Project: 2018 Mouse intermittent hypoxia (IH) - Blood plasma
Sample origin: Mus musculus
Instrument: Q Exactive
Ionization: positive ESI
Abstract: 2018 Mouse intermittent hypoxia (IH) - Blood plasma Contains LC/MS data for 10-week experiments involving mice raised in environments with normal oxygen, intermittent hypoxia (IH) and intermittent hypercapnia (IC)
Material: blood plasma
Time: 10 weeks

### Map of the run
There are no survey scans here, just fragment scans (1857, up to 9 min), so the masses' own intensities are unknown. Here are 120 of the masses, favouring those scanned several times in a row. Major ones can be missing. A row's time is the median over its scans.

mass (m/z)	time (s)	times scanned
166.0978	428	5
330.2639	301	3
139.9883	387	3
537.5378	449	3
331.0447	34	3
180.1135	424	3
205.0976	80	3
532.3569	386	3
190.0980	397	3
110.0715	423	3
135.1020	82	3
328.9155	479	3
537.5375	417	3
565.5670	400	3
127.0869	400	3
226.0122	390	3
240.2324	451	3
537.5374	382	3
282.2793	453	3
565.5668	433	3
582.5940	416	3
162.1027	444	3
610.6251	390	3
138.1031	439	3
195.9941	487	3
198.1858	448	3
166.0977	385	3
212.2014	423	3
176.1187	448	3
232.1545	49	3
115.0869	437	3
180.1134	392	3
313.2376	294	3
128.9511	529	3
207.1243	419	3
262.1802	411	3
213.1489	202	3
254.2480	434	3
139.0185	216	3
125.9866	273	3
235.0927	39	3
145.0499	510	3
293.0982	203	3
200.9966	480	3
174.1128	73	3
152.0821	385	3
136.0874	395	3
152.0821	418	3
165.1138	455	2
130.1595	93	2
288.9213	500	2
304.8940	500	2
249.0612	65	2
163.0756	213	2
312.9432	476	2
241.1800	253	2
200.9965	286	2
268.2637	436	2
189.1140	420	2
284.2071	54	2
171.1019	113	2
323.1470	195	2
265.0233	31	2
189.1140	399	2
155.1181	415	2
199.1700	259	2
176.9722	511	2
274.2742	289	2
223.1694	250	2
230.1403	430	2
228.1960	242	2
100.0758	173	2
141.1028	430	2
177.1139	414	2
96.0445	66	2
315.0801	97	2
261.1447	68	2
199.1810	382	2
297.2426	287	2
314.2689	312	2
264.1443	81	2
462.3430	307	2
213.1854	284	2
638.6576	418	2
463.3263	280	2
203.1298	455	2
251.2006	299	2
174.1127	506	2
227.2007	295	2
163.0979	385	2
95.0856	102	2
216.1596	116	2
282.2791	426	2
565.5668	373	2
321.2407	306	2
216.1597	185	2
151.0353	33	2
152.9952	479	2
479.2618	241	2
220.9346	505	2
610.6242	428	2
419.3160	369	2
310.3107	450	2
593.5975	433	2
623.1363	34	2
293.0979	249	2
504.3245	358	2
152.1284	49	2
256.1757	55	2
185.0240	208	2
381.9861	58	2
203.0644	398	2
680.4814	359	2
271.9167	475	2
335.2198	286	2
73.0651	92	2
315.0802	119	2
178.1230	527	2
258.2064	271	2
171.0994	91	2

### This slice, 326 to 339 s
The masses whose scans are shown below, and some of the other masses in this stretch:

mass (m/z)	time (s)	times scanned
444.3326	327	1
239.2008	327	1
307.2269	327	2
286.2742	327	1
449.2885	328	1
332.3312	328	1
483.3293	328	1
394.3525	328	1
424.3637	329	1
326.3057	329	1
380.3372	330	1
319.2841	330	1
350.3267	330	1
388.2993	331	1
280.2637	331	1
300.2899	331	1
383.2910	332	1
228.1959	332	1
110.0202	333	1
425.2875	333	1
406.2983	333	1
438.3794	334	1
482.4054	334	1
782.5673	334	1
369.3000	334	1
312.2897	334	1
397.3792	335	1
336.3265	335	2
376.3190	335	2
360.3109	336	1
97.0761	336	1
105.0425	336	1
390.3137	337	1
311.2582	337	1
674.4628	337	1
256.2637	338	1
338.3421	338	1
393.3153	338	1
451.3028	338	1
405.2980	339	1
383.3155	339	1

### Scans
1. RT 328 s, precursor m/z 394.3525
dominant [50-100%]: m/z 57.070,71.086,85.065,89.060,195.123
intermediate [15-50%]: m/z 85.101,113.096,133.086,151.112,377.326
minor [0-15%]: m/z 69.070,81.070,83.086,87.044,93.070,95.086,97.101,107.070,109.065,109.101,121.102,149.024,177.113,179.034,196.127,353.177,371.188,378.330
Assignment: Likely formula C21H44O5 ([M+NH4]+, ion C21H48NO5+). Class: Organooxygen compounds.
Annotated peaks:
- 57.070 C4H9+
- 69.070 C5H9+
- 71.086 C5H11+
- 81.070 C6H9+
- 83.086 C6H11+
- 85.065 C5H9O+
- 85.101 C6H13+
- 87.044 C4H7O2+
- 93.070 C7H9+
- 95.086 C7H11+
- 97.101 C7H13+
- 107.070 C4H11O3+
- 109.065 C7H9O+
- 109.101 C8H13+
- 113.096 C7H13O+
- 121.102 C9H13+
- 151.112 C10H15O+
- 195.123 C8H19O5+ (C13H29N lost)
- 377.326 C21H45O5+ (NH3 lost)

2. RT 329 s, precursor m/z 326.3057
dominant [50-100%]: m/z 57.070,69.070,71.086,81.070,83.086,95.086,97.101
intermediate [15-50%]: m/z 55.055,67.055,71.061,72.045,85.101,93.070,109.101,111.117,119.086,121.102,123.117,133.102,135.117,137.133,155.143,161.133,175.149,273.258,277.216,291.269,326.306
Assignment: Level 3: related to FA 18:1 amide, with +C2H4O (+44.0262 Da). (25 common, 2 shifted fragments) That gives C20H39NO2 ([M+H]+). Treat the relationship as a lead only.
Annotated peaks:
- 55.055 C4H7+
- 57.070 C4H9+
- 67.055 C5H7+
- 69.070 C5H9+
- 71.086 C5H11+
- 72.045 C3H6NO+
- 81.070 C6H9+
- 83.086 C6H11+
- 85.101 C6H13+
- 93.070 C7H9+
- 95.086 C7H11+
- 97.101 C7H13+
- 109.101 C8H13+
- 111.117 C8H15+
- 119.086 C9H11+
- 121.102 C9H13+
- 123.117 C9H15+
- 135.117 C10H15+
- 155.143 C10H19O+ (C10H21NO lost)
- 291.269 C20H35O+ (H2O + NH3 lost)
- 326.306 precursor

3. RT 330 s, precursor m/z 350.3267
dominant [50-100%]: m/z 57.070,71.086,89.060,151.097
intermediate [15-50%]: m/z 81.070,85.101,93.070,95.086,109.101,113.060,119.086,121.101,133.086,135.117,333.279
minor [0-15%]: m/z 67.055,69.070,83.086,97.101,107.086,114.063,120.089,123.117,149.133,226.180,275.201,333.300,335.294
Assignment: Likely formula C19H40O4 ([M+NH4]+, ion C19H44NO4+).
Annotated peaks:
- 57.070 C4H9+
- 67.055 C5H7+
- 69.070 C5H9+
- 71.086 C5H11+
- 81.070 C6H9+
- 83.086 C6H11+
- 85.101 C6H13+
- 93.070 C7H9+
- 95.086 C7H11+
- 97.101 C7H13+
- 107.086 C8H11+
- 109.101 C8H13+
- 113.060 C6H9O2+
- 119.086 C9H11+
- 121.101 C9H13+
- 123.117 C9H15+
- 135.117 C10H15+
- 149.133 C11H17+
- 151.097 C6H15O4+ (C13H29N lost)
- 333.300 C19H41O4+ (NH3 lost)
Candidates for C19H40O4 [M+NH4]+, with the chance of each:
- 2-[2-(2-tridecoxyethoxy)ethoxy]ethanol, CCCCCCCCCCCCCOCCOCCOCCO 44%
- 2-[2-[2-(11-methyldodecoxy)ethoxy]ethoxy]ethanol, CC(C)CCCCCCCCCCOCCOCCOCCO 4%
- none of these 52%

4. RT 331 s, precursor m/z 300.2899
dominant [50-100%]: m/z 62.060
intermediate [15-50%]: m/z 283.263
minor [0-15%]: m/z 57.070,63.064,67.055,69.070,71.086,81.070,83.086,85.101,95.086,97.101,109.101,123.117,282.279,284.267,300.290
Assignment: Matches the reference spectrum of Palmitoylethanolamide. Formula C18H37NO2, ion [M+H]+, structure CCCCCCCCCCCCCCCC(=O)NCCO. The spectrum does not place double bonds or branches.
Annotated peaks:
- 57.070 C4H9+
- 62.060 C2H8NO+
- 67.055 C5H7+
- 69.070 C5H9+
- 71.086 C5H11+
- 81.070 C6H9+
- 83.086 C6H11+
- 85.101 C6H13+
- 95.086 C7H11+
- 97.101 C7H13+
- 109.101 C8H13+
- 123.117 C9H15+
- 282.279 C18H36NO+ (H2O lost)
- 283.263 C18H35O2+ (NH3 lost)
- 300.290 precursor

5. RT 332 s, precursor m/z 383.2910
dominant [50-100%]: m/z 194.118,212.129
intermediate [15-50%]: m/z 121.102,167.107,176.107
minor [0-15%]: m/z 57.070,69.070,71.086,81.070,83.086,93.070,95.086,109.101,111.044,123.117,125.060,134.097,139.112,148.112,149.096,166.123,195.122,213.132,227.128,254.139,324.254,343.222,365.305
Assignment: Likely formula C21H35NO4 ([M+NH4]+, ion C21H39N2O4+).
Annotated peaks:
- 57.070 C4H9+
- 71.086 C5H11+
- 81.070 C6H9+
- 95.086 C7H11+
- 121.102 C9H13+
- 125.060 C7H9O2+
- 134.097 C9H12N+
- 148.112 C10H14N+
- 149.096 C10H13O+
- 166.123 C10H16NO+
- 167.107 C10H15O2+
- 176.107 C11H14NO+
- 194.118 C11H16NO2+ (C10H23NO2 lost)
- 212.129 C11H18NO3+ (C10H21NO lost)
- 254.139 C13H20NO4+ (C8H19N lost)
- 324.254 C19H34NO3+ (C2H5NO lost)

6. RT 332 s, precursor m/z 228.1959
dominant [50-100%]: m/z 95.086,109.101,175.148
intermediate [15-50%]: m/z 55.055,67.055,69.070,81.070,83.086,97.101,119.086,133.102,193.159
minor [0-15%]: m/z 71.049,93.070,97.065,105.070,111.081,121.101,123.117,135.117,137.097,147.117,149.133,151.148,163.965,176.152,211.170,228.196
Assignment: The ion is C13H26NO2+. Class: Fatty Acyls.
Annotated peaks:
- 55.055 C4H7+ (C9H19NO2 lost)
- 67.055 C5H7+ (C8H19NO2 lost)
- 69.070 C5H9+ (C8H17NO2 lost)
- 71.049 C4H7O+ (C9H19NO lost)
- 81.070 C6H9+ (C7H17NO2 lost)
- 83.086 C6H11+ (C7H15NO2 lost)
- 93.070 C7H9+
- 95.086 C7H11+ (C6H15NO2 lost)
- 97.065 C6H9O+ (C7H17NO lost)
- 97.101 C7H13+ (C6H13NO2 lost)
- 105.070 C8H9+
- 109.101 C8H13+ (C5H13NO2 lost)
- 111.081 C7H11O+ (C6H15NO lost)
- 119.086 C9H11+
- 121.101 C9H13+
- 123.117 C9H15+ (C4H11NO2 lost)
- 133.102 C10H13+
- 135.117 C10H15+
- 147.117 C11H15+
- 149.133 C11H17+
- 151.148 C11H19+ (C2H7NO2 lost)
- 175.148 C13H19+ (2 H2O + NH3 lost)
- 193.159 C13H21O+ (H2O + NH3 lost)
- 211.170 C13H23O2+ (NH3 lost)
- 228.196 precursor

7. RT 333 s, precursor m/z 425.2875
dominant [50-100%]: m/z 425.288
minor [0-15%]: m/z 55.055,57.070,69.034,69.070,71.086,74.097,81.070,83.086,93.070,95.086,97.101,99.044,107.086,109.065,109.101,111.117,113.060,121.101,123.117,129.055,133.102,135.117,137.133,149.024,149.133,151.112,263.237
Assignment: Likely formula C22H42O6 ([M+Na]+, ion C22H42NaO6+).
Annotated peaks:
- 55.055 C4H7+
- 57.070 C4H9+
- 69.034 C4H5O+
- 69.070 C5H9+
- 71.086 C5H11+
- 81.070 C6H9+
- 83.086 C6H11+
- 93.070 C7H9+
- 95.086 C7H11+
- 97.101 C7H13+
- 99.044 C5H7O2+
- 107.086 C8H11+
- 109.065 C7H9O+
- 109.101 C8H13+
- 111.117 C8H15+
- 113.060 C6H9O2+
- 121.101 C9H13+
- 123.117 C9H15+
- 129.055 C6H9O3+
- 133.102 C10H13+
- 135.117 C10H15+
- 137.133 C10H17+
- 149.133 C11H17+
- 151.112 C10H15O+
- 263.237 C18H31O+
- 425.288 precursor

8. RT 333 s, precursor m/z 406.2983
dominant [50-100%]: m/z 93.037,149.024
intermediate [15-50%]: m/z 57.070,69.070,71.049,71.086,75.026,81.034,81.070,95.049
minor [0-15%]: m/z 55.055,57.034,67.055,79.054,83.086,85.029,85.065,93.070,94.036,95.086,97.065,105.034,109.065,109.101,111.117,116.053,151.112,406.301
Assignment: Ranked ion formulas (unconfirmed): C21H44NO4S+, score 0.51. Under C21H44NO4S+: fragment formulas: 151.112 C10H15O+, 116.053 C5H10NS+, 111.117 C8H15+, 109.101 C8H13+, 109.065 C7H9O+, 105.034 C7H5O+, 97.065 C6H9O+, 95.086 C7H11+, 95.049 C6H7O+, 93.070 C7H9+, 93.037 C3H9OS+, 85.065 C5H9O+, 85.029 C4H5O2+, 83.086 C6H11+, 81.070 C6H9+, 81.034 C5H5O+, 79.054 C6H7+, 75.026 C3H7S+, 71.086 C5H11+, 71.049 C4H7O+, 69.070 C5H9+, 67.055 C5H7+, 57.070 C4H9+, 57.034 C3H5O+, 55.055 C4H7+.

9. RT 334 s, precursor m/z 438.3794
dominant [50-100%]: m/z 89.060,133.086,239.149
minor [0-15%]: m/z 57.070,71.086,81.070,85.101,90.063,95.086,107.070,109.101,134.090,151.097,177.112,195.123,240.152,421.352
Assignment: Likely formula C23H48O6 ([M+NH4]+, ion C23H52NO6+).
Annotated peaks:
- 57.070 C4H9+
- 71.086 C5H11+
- 151.097 C6H15O4+
- 195.123 C8H19O5+
- 239.149 C10H23O6+ (C13H29N lost)
Candidates for C23H48O6 [M+NH4]+, with the chance of each:
- 2-[2-[2-[2-(2-tridecoxyethoxy)ethoxy]ethoxy]ethoxy]ethanol, CCCCCCCCCCCCCOCCOCCOCCOCCOCCO 22%
- CCCCCCCCCCCC(C)OCCOCCOCCOCCOCCO (in silico) 5%
- none of these 73%

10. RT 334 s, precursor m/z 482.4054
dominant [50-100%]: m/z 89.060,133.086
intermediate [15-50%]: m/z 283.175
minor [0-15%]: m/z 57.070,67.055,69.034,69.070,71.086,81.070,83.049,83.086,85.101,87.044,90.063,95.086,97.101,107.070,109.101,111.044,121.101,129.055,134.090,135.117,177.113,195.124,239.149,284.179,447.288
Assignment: Likely formula C25H52O7 ([M+NH4]+, ion C25H56NO7+).
Annotated peaks:
- 57.070 C4H9+
- 69.034 C4H5O+
- 71.086 C5H11+
- 81.070 C6H9+
- 85.101 C6H13+
- 129.055 C6H9O3+
- 283.175 C12H27O7+ (C13H29N lost)
Candidates for C25H52O7 [M+NH4]+, with the chance of each:
- CCCCCCCCCCCCCOCCOCCOCCOCCOCCOCCO 13%
- CCCCCCCCCCCC(C)OCCOCCOCCOCCOCCOCCO (in silico) 7%
- none of these 80%

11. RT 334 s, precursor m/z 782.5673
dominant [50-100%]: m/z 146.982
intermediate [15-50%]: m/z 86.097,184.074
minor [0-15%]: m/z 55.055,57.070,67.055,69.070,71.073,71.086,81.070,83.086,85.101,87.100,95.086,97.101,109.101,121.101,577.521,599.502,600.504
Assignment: Likely formula C42H82NO8P ([M+Na]+, ion C42H82NNaO8P+).
Annotated peaks:
- 57.070 C4H9+
- 67.055 C5H7+
- 69.070 C5H9+
- 71.086 C5H11+
- 81.070 C6H9+
- 83.086 C6H11+
- 86.097 C5H12N+
- 95.086 C7H11+
- 109.101 C8H13+
- 146.982 C2H5NaO4P+
- 599.502 C37H68NaO4+ (C5H14NO4P lost)

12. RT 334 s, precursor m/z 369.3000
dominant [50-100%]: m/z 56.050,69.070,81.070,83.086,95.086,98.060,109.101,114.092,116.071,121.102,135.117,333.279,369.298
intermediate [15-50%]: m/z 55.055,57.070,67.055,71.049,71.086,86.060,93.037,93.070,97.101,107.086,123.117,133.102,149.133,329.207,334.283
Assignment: Mass differences fit 2 H2O to 333.279. Small ions: 149.133 C11H17+, 135.117 C10H15+, 133.102 C10H13+, 123.117 C9H15+, 121.102 C9H13+, 116.071 C5H10NO2+, 114.092 C6H12NO+, 109.101 C8H13+, 107.086 C8H11+, 98.060 C5H8NO+, 97.101 C7H13+, 95.086 C7H11+, 93.070 C7H9+, 86.060 C4H8NO+, 83.086 C6H11+, 81.070 C6H9+, 71.086 C5H11+, 71.049 C4H7O+, 69.070 C5H9+, 67.055 C5H7+, 57.070 C4H9+, 56.050 C3H6N+, 55.055 C4H7+.

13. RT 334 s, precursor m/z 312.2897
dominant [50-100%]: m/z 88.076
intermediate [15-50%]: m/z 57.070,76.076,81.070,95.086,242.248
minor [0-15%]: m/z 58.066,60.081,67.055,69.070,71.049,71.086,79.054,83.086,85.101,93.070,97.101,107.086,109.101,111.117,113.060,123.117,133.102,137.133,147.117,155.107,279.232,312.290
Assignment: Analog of C15-HSL (CCCCCCCCCCCCCCC(=O)NC1CCOC1=O); mass difference -13.9793, +H2 -O. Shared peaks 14, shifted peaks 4. That gives C19H37NO2 ([M+H]+). The link is tentative.
Annotated peaks:
- 57.070 C4H9+
- 60.081 C3H10N+
- 67.055 C5H7+
- 69.070 C5H9+
- 71.049 C4H7O+
- 71.086 C5H11+
- 81.070 C6H9+
- 83.086 C6H11+
- 85.101 C6H13+
- 88.076 C4H10NO+
- 95.086 C7H11+
- 97.101 C7H13+
- 109.101 C8H13+
- 111.117 C8H15+
- 123.117 C9H15+ (C10H23NO2 lost)
- 137.133 C10H17+ (C9H21NO2 lost)
- 312.290 precursor

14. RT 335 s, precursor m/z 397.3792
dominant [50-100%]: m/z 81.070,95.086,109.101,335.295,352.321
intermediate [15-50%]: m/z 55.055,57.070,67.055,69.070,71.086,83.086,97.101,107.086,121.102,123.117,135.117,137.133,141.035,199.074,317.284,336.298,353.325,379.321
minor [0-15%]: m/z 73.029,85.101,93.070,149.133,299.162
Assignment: Mass differences fit C2H7N to 352.321. Small ions: 149.133 C11H17+, 137.133 C10H17+, 135.117 C10H15+, 123.117 C9H15+, 121.102 C9H13+, 109.101 C8H13+, 107.086 C8H11+, 97.101 C7H13+, 95.086 C7H11+, 93.070 C7H9+, 85.101 C6H13+, 83.086 C6H11+, 81.070 C6H9+, 73.029 C3H5O2+, 71.086 C5H11+, 69.070 C5H9+, 67.055 C5H7+, 57.070 C4H9+, 55.055 C4H7+. Ranked ion formulas (unconfirmed): C24H49N2O2+, score 0.17.

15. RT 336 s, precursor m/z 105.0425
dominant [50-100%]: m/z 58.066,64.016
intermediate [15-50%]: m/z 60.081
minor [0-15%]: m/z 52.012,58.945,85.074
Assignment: Best ion formula, uncertain: C4H6N2Na+. A better scan would help confirm this.
Annotated peaks:
- 64.016 C2H3NNa+ (C2H3N lost)

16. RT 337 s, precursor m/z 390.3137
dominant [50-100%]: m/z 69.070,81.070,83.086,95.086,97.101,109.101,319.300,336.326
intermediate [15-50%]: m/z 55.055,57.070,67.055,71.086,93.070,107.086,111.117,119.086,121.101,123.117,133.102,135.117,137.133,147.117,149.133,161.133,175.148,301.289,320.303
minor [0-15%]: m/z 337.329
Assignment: Small ions: 161.133 C12H17+, 149.133 C11H17+, 147.117 C11H15+, 137.133 C10H17+, 135.117 C10H15+, 133.102 C10H13+, 123.117 C9H15+, 121.101 C9H13+, 119.086 C9H11+, 111.117 C8H15+, 109.101 C8H13+, 107.086 C8H11+, 97.101 C7H13+, 95.086 C7H11+, 93.070 C7H9+, 83.086 C6H11+, 81.070 C6H9+, 71.086 C5H11+, 69.070 C5H9+, 67.055 C5H7+, 57.070 C4H9+, 55.055 C4H7+.

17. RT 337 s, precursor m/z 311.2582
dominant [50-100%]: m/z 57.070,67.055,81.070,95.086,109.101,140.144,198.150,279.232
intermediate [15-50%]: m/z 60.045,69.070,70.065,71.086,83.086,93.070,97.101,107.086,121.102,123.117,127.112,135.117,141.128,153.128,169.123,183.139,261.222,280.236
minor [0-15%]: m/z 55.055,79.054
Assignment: Mass differences fit CH4O to 279.232. Small ions: 169.123 C10H17O2+, 153.128 C10H17O+, 141.128 C9H17O+, 135.117 C10H15+, 127.112 C8H15O+, 123.117 C9H15+, 121.102 C9H13+, 109.101 C8H13+, 107.086 C8H11+, 97.101 C7H13+, 95.086 C7H11+, 93.070 C7H9+, 83.086 C6H11+, 81.070 C6H9+, 79.054 C6H7+, 71.086 C5H11+, 70.065 C4H8N+, 69.070 C5H9+, 67.055 C5H7+, 60.045 C2H6NO+, 57.070 C4H9+, 55.055 C4H7+.

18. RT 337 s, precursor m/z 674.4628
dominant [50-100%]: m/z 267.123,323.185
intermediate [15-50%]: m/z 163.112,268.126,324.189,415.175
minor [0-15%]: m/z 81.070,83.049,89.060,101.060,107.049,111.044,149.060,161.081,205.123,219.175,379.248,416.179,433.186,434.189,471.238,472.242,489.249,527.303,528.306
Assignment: [M+NH4]+ of C39H60O8, probably CC(C)(C)c1cc(CCC(=O)OCC(CO)(CO)COC(=O)CCc2cc(C(C)(C)C)c(O)c(C(C)(C)C)c2)cc(C(C)(C)C)c1O.
Annotated peaks:
- 83.049 C5H7O+
- 101.060 C5H9O2+
- 107.049 C7H7O+ hydroxybenzyl
- 149.060 C9H9O2+
- 161.081 C7H13O4+
- 163.112 C11H15O+
- 219.175 C15H23O+ (piece *Cc1cc(C(C)(C)C)c(O)c(C(C)(C)C)c1)
- 267.123 C14H19O5+
- 323.185 C18H27O5+
- 433.186 C23H29O8+
- 489.249 C27H37O8+ (C12H27N lost)
Candidates for C39H60O8 [M+NH4]+, with the chance of each:
- CC(C)(C)c1cc(CCC(=O)OCC(CO)(CO)COC(=O)CCc2cc(C(C)(C)C)c(O)c(C(C)(C)C)c2)cc(C(C)(C)C)c1O 76%
- none of these 24%

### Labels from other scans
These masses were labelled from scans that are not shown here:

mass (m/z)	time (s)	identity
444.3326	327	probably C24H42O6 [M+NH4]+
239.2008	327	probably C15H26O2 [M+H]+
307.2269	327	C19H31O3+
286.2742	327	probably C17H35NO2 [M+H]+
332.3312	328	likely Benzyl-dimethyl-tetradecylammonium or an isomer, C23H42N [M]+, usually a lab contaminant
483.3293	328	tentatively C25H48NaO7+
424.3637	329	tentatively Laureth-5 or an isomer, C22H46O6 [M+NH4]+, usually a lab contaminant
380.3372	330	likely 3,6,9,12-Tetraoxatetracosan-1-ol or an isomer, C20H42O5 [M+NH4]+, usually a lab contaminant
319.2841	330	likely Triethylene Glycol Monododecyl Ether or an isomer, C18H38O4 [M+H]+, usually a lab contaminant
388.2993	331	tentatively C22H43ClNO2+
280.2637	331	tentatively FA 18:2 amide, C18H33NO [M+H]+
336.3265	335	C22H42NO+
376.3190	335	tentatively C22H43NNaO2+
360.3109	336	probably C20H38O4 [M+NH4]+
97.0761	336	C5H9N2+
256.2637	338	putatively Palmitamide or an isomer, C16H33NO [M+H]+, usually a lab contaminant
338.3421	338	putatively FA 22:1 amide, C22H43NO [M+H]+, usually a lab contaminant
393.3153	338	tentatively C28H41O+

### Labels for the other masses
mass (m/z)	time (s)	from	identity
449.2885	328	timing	probably [M+Na]+ of the molecule that gives 444.3326 (C24H42O6)
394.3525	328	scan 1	probably C21H44O5 [M+NH4]+
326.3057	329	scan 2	probably C20H39NO2 [M+H]+
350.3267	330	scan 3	probably C19H40O4 [M+NH4]+
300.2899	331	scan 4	putatively Palmitoylethanolamide or an isomer, C18H37NO2 [M+H]+
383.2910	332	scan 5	probably C21H35NO4 [M+NH4]+
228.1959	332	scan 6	C13H26NO2+
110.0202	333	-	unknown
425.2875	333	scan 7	probably C22H42O6 [M+Na]+
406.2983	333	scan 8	unknown
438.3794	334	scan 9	probably C23H48O6 [M+NH4]+
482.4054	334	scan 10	probably C25H52O7 [M+NH4]+
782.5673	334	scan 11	probably C42H82NO8P [M+Na]+
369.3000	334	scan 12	unknown
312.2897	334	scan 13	probably C19H37NO2 [M+H]+
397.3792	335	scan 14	unknown
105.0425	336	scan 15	tentatively C4H6N2Na+
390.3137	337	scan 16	unknown
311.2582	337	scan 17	unknown
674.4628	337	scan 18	likely CC(C)(C)c1cc(CCC(=O)OCC(CO)(CO)COC(=O)CCc2cc(C(C)(C)C)c(O)c(C(C)(C)C)c2)cc(C(C)(C)C)c1O, C39H60O8 [M+NH4]+, usually a lab contaminant
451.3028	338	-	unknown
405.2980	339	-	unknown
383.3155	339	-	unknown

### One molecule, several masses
- At 327 s, 2 masses probably come from one molecule, C24H42O6: 444.3326 [M+NH4]+ and 449.2885 [M+Na]+.